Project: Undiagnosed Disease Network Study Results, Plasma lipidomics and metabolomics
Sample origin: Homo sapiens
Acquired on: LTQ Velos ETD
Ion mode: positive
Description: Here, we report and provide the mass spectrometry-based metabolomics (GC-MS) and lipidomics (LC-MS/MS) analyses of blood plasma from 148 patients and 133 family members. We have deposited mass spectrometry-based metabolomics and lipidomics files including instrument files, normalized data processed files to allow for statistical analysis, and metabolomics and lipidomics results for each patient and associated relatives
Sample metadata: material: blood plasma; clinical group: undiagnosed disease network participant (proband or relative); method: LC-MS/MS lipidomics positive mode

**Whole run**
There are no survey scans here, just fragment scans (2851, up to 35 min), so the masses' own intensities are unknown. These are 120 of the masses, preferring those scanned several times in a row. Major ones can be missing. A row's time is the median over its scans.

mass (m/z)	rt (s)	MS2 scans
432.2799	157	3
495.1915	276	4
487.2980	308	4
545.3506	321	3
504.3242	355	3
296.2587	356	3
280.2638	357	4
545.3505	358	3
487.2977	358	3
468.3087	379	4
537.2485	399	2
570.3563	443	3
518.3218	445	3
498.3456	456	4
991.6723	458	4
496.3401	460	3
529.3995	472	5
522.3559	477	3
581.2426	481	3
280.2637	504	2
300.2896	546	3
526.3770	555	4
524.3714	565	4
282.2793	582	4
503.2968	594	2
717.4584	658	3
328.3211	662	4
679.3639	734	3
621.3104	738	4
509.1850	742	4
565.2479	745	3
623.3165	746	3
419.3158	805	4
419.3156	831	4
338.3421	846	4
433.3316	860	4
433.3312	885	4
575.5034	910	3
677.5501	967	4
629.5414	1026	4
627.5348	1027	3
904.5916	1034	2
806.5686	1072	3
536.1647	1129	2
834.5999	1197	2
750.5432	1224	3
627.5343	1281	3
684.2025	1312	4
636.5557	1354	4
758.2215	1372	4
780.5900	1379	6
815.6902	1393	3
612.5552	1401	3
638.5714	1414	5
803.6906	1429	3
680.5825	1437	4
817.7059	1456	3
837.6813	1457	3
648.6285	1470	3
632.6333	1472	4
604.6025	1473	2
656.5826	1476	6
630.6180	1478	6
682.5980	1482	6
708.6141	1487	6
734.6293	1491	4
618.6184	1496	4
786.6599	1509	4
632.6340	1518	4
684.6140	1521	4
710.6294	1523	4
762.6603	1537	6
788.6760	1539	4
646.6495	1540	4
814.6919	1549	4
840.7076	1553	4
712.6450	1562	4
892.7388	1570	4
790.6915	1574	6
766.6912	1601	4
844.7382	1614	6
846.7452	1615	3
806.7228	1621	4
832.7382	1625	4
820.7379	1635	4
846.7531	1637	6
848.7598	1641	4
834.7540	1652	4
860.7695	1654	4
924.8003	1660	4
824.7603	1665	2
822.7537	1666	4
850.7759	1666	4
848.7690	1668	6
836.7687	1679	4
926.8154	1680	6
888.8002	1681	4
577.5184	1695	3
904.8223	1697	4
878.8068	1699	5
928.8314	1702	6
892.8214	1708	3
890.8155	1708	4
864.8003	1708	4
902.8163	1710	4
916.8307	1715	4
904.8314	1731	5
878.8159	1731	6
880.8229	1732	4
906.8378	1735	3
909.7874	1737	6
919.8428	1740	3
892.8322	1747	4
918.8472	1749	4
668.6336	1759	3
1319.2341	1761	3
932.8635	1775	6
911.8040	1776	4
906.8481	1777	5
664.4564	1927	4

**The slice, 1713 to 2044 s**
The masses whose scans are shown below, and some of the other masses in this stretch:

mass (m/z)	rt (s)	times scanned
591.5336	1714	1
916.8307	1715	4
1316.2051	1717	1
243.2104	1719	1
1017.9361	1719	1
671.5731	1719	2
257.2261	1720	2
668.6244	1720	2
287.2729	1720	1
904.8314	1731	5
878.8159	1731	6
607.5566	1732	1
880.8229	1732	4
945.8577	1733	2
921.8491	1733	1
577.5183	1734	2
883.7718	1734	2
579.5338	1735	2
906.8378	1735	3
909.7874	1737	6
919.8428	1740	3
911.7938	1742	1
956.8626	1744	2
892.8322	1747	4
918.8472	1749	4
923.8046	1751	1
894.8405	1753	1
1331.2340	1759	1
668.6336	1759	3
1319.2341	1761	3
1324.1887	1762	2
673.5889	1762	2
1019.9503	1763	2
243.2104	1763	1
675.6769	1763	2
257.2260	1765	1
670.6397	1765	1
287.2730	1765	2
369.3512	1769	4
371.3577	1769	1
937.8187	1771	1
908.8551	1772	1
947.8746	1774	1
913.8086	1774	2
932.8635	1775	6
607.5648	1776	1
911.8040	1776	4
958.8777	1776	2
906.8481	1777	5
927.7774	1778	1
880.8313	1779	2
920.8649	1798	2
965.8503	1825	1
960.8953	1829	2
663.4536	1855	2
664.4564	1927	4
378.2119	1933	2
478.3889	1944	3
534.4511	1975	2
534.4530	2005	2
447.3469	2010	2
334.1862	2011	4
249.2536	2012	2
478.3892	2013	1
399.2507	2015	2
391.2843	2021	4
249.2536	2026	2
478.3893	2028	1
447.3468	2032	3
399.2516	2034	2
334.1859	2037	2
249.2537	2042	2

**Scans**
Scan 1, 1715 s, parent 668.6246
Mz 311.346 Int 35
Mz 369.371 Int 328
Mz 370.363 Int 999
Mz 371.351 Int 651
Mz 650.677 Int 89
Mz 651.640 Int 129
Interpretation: Best ion formula, uncertain: C45H80NO2+. The selected precursor is its M+2 isotope peak.

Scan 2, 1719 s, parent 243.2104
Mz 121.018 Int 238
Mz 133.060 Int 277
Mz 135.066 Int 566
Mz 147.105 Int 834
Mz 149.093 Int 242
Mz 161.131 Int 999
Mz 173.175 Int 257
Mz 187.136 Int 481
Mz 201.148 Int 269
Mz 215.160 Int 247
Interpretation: The ion is C18H27+. This scan alone may not settle the call. Much of the strong signal is not assigned to this ion.

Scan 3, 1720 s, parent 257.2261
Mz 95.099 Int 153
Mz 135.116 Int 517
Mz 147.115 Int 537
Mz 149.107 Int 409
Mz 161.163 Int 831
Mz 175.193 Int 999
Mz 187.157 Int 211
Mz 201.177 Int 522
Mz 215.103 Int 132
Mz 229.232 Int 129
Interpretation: The ion is C19H29+. This scan alone may not settle the call. Much of the strong signal is not assigned to this ion.

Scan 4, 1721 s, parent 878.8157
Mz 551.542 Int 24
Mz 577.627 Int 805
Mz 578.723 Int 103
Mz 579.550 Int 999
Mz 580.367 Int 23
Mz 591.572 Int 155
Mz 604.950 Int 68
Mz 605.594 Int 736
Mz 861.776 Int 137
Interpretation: Best ion formula, uncertain: C55H108NO6+.

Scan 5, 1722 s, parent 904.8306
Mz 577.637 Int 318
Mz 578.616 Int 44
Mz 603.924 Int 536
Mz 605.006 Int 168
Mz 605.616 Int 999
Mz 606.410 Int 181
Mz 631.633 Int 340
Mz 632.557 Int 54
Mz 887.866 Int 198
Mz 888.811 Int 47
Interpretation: The ion is C57H110NO6+. This scan alone may not settle the call.

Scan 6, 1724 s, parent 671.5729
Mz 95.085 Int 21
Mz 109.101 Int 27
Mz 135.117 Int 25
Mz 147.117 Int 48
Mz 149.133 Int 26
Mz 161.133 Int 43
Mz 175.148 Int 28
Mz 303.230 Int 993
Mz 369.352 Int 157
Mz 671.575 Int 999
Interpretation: Tentatively the lipid CE 18:2 (C45H76O2, [M+Na]+). Estimated probability 0.58.
Peak assignments: 147.117 = C11H15+; 161.133 = C12H17+; 303.230 = C18H32NaO2+; 369.352 = C27H45+; 671.575 = C45H76NaO2+ precursor

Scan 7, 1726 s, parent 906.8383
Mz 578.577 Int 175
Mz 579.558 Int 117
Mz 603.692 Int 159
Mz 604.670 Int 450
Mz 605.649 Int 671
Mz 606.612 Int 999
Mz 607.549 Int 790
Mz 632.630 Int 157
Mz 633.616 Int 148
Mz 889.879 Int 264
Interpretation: Best ion formula, uncertain: C57H110NO6+. The selected precursor is its M+2 isotope peak.

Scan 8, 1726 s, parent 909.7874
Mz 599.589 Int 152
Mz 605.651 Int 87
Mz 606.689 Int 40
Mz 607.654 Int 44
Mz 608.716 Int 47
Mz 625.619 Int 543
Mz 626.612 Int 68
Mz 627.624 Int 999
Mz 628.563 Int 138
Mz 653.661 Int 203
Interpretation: The ion is C57H106NaO6+. This scan alone may not settle the call.

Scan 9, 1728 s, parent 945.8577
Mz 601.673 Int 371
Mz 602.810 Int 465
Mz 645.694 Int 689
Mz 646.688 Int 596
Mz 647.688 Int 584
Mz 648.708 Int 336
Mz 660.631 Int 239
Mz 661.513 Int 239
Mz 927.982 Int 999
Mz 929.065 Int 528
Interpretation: Best ion formula, uncertain: C59H113N2O6+. Another ion of the same compound would help confirm this.

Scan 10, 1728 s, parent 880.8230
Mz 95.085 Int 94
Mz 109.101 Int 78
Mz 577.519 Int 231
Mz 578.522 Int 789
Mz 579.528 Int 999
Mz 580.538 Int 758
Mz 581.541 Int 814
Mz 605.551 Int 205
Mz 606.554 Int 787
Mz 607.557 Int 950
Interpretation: The ion is C55H108NO6+. The selected precursor is its M+2 isotope peak.

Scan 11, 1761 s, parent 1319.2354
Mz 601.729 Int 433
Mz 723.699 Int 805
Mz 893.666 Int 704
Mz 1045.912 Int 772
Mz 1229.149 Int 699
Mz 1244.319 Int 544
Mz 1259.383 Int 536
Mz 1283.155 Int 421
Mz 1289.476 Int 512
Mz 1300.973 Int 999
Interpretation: Best ion formula, uncertain: C90H160NO4+. Another ion of the same compound would help confirm this.

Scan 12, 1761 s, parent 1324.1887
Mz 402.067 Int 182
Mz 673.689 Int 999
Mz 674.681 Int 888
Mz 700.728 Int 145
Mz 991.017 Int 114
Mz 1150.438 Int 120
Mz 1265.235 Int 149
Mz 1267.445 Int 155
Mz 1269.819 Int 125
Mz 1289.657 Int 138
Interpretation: Best ion formula, uncertain: C90H156NaO4+. Another ion of the same compound would help confirm this. Much of the strong signal is not assigned to this ion.

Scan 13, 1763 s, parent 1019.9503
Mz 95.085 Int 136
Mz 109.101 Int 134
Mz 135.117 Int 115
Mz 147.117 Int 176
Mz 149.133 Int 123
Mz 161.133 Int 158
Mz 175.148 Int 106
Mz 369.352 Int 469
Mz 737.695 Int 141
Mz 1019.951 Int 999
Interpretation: Ion C72H123O2+, likely [M+H]+ of C72H122O2; structure open. This scan alone may not settle the call. Estimated probability 0.71.
Structure candidates for C72H122O2 [M+H]+, most likely first: 25% CC(C)CCCC(C)C1CCC2C3CC=C4CC(CCCCCCCCC=CCCCCCCCC(=O)OC5CCC6(C)C(=CCC7C6CCC6(C)C(C(C)CCCC(C)C)CCC76)C5)CCC4(C)C3CCC12C; 75% other
Peak assignments: 95.085 = C7H11+; 109.101 = C8H13+; 135.117 = C10H15+; 147.117 = C11H15+; 149.133 = C11H17+; 161.133 = C12H17+; 175.148 = C13H19+; 369.352 = C27H45+; 737.695 = C54H89+; 1019.951 = C72H123O2+ precursor

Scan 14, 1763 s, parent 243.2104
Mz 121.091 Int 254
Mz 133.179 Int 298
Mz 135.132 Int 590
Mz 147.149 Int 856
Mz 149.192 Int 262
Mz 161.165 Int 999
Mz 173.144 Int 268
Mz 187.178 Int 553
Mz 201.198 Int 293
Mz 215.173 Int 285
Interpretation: The ion is C18H27+. This scan alone may not settle the call. Much of the strong signal is not assigned to this ion.

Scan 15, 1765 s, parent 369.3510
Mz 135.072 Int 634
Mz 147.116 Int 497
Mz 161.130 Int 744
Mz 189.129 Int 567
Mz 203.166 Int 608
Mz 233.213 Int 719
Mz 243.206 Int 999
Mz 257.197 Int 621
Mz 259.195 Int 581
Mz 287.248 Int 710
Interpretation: Best ion formula, uncertain: C27H45+. This scan alone may not settle the call. Much of the strong signal is not assigned to this ion.

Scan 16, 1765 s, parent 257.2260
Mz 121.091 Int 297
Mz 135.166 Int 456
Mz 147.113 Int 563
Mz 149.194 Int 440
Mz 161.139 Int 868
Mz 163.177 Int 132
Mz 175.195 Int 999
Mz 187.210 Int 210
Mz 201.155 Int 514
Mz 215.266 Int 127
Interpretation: The ion is C19H29+. This scan alone may not settle the call. Much of the strong signal is not assigned to this ion.

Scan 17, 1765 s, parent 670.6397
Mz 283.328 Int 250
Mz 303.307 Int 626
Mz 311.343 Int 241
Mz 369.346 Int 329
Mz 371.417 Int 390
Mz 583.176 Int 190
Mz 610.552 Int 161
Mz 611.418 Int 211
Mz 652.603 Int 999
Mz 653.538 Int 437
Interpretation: Best ion formula, uncertain: C45H82NO2+. The selected precursor is its M+2 isotope peak.

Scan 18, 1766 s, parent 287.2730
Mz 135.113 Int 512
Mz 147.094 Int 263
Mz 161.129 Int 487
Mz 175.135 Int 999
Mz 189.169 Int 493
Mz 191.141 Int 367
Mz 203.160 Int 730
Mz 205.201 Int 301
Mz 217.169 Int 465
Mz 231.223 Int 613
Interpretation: No annotation.

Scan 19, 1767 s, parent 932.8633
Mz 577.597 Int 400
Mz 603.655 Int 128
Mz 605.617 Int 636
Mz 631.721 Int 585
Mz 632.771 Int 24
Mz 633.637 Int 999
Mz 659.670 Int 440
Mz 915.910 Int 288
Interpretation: Best ion formula, uncertain: C59H114NO6+.

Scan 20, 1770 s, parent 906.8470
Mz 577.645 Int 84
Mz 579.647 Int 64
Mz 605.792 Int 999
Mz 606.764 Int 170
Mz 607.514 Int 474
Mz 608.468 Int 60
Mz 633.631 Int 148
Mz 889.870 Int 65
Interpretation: The ion is C57H112NO6+. This scan alone may not settle the call.

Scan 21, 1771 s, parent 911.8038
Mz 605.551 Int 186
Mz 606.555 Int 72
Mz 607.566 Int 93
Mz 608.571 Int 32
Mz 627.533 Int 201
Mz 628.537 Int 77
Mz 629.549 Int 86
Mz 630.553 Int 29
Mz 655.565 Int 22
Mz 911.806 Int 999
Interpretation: Ion C57H108NaO6+, likely [M+Na]+ of C57H108O6; structure open. Estimated probability 0.87. Class: Glycerolipids.
Peak assignments: 605.551 = C39H73O4+; 627.533 = C39H72NaO4+; 655.565 = C41H76NaO4+; 911.806 = C57H108NaO6+ precursor

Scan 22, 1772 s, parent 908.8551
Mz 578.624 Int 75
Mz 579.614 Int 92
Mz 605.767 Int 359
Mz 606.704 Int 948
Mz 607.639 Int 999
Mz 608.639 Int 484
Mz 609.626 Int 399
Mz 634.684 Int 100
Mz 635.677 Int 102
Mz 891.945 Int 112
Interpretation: The ion is C57H112NO6+. The selected precursor is its M+2 isotope peak.

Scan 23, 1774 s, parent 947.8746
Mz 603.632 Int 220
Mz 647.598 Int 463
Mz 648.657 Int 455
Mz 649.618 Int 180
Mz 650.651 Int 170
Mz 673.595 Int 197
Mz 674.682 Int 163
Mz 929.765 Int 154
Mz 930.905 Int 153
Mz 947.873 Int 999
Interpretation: The ion is C59H115N2O6+. Another ion of the same compound would help confirm this.

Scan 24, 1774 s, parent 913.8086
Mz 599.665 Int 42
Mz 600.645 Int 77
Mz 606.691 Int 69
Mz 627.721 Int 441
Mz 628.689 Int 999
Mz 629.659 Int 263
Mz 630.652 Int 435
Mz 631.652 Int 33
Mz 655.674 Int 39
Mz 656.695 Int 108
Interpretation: Best ion formula, uncertain: C57H108NaO6+.

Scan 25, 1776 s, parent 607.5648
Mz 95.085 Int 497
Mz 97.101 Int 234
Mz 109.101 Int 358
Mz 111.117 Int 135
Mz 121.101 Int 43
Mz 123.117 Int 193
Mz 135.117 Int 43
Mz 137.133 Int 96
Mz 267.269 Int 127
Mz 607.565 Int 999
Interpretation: The ion is C39H75O4+. Estimated probability 1.00. Class: Glycerolipids.
Peak assignments: 95.085 = C7H11+; 97.101 = C7H13+; 109.101 = C8H13+; 111.117 = C8H15+; 121.101 = C9H13+; 123.117 = C9H15+; 135.117 = C10H15+; 137.133 = C10H17+; 267.269 = C18H35O+; 607.565 = C39H75O4+ precursor

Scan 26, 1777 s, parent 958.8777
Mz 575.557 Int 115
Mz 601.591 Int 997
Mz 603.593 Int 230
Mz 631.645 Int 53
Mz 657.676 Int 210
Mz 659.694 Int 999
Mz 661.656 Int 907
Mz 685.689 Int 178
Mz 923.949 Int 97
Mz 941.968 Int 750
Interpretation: The ion is C61H116NO6+. Estimated probability 0.96. Class: Glycerolipids.
Peak assignments: 601.591 = C41H77O2+; 685.689 = C47H89O2+

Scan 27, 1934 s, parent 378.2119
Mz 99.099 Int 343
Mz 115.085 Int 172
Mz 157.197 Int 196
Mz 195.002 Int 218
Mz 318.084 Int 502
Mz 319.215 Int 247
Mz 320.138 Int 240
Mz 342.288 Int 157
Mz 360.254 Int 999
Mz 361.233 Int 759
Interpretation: Best ion formula, uncertain: C17H32NO8+. This scan alone may not settle the call.

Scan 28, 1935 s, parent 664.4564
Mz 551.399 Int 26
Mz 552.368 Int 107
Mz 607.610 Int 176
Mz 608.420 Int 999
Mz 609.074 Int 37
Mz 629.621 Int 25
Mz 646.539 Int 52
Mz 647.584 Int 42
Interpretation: Best ion formula, uncertain: C42H64O4P+. The selected precursor is its M+1 isotope peak.

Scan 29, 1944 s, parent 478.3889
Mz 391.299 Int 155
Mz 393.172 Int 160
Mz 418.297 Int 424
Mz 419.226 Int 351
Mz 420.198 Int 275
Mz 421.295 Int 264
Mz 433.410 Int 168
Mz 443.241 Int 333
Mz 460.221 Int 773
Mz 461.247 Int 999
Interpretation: Best ion formula, uncertain: C29H52NO4+.

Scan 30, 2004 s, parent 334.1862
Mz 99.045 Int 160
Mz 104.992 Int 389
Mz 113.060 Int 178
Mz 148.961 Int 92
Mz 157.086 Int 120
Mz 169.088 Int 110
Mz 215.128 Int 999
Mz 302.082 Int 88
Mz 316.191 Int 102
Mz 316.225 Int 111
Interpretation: Low-mass fragments fit 157.086 C8H13O3+, 113.060 C6H9O2+, 99.045 C5H7O2+.

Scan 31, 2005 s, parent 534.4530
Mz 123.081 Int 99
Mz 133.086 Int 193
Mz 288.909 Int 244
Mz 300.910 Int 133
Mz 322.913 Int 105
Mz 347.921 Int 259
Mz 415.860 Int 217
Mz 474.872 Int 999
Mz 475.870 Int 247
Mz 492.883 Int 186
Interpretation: Best ion formula, uncertain: C33H60NO4+. This scan alone may not settle the call. Much of the strong signal is not assigned to this ion.

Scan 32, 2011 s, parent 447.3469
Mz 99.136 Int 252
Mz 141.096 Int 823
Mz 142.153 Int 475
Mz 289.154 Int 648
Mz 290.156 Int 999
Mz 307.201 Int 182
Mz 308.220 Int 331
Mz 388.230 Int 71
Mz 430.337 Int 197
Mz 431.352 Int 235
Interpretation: Best ion formula, uncertain: C28H47O4+. Much of the strong signal is not assigned to this ion.

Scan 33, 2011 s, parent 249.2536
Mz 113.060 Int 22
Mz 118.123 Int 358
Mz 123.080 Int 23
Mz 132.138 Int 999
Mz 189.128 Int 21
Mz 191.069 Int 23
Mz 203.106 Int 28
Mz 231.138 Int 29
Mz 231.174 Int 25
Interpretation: Low-mass fragments fit 132.138 C7H18NO+, 118.123 C6H16NO+.

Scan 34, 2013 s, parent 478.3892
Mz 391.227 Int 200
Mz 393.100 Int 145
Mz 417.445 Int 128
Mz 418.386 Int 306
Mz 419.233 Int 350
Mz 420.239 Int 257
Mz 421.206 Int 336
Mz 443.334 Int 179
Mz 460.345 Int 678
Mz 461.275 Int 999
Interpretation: Best ion formula, uncertain: C29H52NO4+. This scan alone may not settle the call.

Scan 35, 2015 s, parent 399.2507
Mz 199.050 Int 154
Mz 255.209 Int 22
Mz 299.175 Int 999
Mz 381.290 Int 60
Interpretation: The ion is C18H40O7P+. This scan alone may not settle the call.

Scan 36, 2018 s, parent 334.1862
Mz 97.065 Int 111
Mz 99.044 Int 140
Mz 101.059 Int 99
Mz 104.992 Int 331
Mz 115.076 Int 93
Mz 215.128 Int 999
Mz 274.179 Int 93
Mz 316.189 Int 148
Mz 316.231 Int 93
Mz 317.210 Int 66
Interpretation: Low-mass fragments fit 115.076 C6H11O2+, 97.065 C6H9O+.

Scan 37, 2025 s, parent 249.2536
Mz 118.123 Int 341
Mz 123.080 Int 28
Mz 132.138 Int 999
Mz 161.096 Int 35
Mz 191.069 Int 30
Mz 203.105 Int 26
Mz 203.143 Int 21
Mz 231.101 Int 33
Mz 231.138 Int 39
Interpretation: Low-mass fragments fit 132.138 C7H18NO+, 118.123 C6H16NO+.

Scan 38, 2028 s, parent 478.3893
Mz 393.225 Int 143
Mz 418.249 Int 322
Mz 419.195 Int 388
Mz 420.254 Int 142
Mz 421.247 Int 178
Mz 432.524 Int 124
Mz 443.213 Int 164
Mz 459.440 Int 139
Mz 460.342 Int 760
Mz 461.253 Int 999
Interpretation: Best ion formula, uncertain: C29H52NO4+. This scan alone may not settle the call.

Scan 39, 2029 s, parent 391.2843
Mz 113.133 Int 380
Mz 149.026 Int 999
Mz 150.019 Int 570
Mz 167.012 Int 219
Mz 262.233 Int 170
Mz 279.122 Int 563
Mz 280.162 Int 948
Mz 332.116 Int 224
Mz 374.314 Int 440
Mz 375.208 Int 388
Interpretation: Ion C24H39O4+, likely [M+H]+ of C24H38O4; structure open. Much of the strong signal is not assigned to this ion.

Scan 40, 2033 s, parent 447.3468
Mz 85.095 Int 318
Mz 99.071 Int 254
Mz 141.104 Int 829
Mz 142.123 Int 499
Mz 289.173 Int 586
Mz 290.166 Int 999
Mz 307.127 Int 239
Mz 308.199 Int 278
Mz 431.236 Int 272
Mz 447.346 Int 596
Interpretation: Best ion formula, uncertain: C28H47O4+. This scan alone may not settle the call. Much of the strong signal is not assigned to this ion.

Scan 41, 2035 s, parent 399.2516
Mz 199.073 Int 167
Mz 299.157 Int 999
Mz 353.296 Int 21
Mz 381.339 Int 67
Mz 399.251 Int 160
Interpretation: The ion is C18H40O7P+. This scan alone may not settle the call. Much of the strong signal is not assigned to this ion.

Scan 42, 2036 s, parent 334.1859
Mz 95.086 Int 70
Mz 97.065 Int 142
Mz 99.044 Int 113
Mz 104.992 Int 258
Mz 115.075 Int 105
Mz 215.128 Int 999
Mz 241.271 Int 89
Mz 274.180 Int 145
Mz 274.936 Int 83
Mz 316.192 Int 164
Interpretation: Ranked ion formulas (unconfirmed): C15H28NO7+, score 0.36. Low-mass fragments fit 115.075 C6H11O2+, 97.065 C6H9O+, 95.086 C7H11+.

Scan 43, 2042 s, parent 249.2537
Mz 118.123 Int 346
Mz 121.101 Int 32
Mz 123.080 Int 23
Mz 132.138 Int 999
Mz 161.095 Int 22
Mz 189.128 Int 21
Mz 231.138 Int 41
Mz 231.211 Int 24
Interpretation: Low-mass fragments fit 132.138 C7H18NO+, 118.123 C6H16NO+.

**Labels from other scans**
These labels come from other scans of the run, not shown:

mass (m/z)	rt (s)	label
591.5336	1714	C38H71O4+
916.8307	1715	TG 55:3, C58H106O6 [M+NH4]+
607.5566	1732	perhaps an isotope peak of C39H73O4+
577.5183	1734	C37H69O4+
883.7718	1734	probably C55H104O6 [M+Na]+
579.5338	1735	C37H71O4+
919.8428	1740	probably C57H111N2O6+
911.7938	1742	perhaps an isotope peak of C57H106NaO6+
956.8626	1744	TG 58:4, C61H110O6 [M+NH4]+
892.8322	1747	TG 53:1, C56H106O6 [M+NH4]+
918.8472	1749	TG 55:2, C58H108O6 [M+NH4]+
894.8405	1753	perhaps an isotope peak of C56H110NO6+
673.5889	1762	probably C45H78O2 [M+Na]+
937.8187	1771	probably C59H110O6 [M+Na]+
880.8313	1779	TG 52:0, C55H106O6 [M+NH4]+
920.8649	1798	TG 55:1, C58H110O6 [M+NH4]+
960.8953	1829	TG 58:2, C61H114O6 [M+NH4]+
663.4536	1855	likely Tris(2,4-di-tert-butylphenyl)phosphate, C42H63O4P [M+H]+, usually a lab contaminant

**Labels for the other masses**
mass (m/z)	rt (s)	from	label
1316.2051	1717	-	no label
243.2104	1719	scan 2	probably C18H27+ (the spectrum may be mixed)
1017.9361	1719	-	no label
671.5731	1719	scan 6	tentatively CE 18:2, C45H76O2 [M+Na]+
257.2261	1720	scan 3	probably C19H29+ (the spectrum may be mixed)
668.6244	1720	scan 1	perhaps an isotope peak of C45H80NO2+
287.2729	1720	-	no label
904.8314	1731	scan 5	probably C57H110NO6+
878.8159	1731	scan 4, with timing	probably [M+NH4]+ of the molecule that gives 883.7718 (C55H104O6)
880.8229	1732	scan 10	perhaps an isotope peak of C55H108NO6+
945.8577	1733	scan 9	tentatively C59H113N2O6+
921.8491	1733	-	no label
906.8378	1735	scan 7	perhaps an isotope peak of C57H110NO6+
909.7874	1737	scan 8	probably C57H106NaO6+
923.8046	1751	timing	probably [M+Na]+ of the molecule that gives 918.8472 (TG 55:2)
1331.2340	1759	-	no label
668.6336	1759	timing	probably [M+NH4]+ of the molecule that gives 673.5889 (C45H78O2)
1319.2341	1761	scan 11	tentatively C90H160NO4+
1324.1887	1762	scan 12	tentatively C90H156NaO4+ (the spectrum may be mixed)
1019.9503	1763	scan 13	probably C72H122O2 [M+H]+
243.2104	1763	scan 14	probably C18H27+ (the spectrum may be mixed)
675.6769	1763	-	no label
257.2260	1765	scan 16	probably C19H29+ (the spectrum may be mixed)
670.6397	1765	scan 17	perhaps an isotope peak of C45H82NO2+
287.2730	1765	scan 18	no label
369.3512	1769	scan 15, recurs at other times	tentatively C27H45+ (the spectrum may be mixed) (perhaps background, or a peak's tail)
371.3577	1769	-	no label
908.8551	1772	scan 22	perhaps an isotope peak of C57H112NO6+
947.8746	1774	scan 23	probably C59H115N2O6+
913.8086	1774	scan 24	perhaps an isotope peak of C57H108NaO6+
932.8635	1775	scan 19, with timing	probably [M+NH4]+ of the molecule that gives 937.8187 (C59H110O6)
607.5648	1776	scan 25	C39H75O4+
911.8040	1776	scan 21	probably C57H108O6 [M+Na]+
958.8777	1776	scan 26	C61H116NO6+
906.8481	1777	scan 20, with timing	probably [M+NH4]+ of the molecule that gives 911.8040 (C57H108O6)
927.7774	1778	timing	probably [M+K]+ of the molecule that gives 911.8040 (C57H108O6)
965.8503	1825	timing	probably [M+Na]+ of the molecule that gives 960.8953 (TG 58:2)
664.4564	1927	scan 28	perhaps an isotope peak of C42H64O4P+
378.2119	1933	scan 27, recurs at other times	tentatively C17H32NO8+ (perhaps background, or a peak's tail)
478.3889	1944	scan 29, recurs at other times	tentatively C29H52NO4+ (perhaps background, or a peak's tail)
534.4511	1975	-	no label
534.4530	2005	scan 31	tentatively C33H60NO4+ (the spectrum may be mixed)
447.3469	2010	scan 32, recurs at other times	tentatively C28H47O4+ (the spectrum may be mixed) (perhaps background, or a peak's tail)
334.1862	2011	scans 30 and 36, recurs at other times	no label (perhaps background, or a peak's tail)
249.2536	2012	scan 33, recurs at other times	no label (perhaps background, or a peak's tail)
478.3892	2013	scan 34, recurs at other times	tentatively C29H52NO4+ (perhaps background, or a peak's tail)
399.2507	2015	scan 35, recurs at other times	probably C18H40O7P+ (perhaps background, or a peak's tail)
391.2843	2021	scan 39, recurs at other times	probably C24H38O4 [M+H]+ (the spectrum may be mixed) (perhaps background, or a peak's tail)
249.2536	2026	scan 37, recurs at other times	no label (perhaps background, or a peak's tail)
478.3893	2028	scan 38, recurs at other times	tentatively C29H52NO4+ (perhaps background, or a peak's tail)
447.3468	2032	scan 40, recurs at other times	tentatively C28H47O4+ (the spectrum may be mixed) (perhaps background, or a peak's tail)
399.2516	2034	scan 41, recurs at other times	probably C18H40O7P+ (the spectrum may be mixed) (perhaps background, or a peak's tail)
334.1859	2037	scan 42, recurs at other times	no label (perhaps background, or a peak's tail)
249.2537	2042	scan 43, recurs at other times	no label (perhaps background, or a peak's tail)

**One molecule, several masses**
- At 1734 s, 2 masses probably come from one molecule, C55H104O6: 883.7718 [M+Na]+ and 878.8159 [M+NH4]+.
- At 1749 s, 2 masses probably come from one molecule, TG 55:2 (C58H108O6): 918.8472 [M+NH4]+ and 923.8046 [M+Na]+.
- At 1762 s, 2 masses probably come from one molecule, C45H78O2: 673.5889 [M+Na]+ and 668.6336 [M+NH4]+.
- At 1771 s, 2 masses probably come from one molecule, C59H110O6: 937.8187 [M+Na]+ and 932.8635 [M+NH4]+.
- At 1776 s, 3 masses probably come from one molecule, C57H108O6: 911.8040 [M+Na]+, 906.8481 [M+NH4]+ and 927.7774 [M+K]+.
- At 1829 s, 2 masses probably come from one molecule, TG 58:2 (C61H114O6): 960.8953 [M+NH4]+ and 965.8503 [M+Na]+.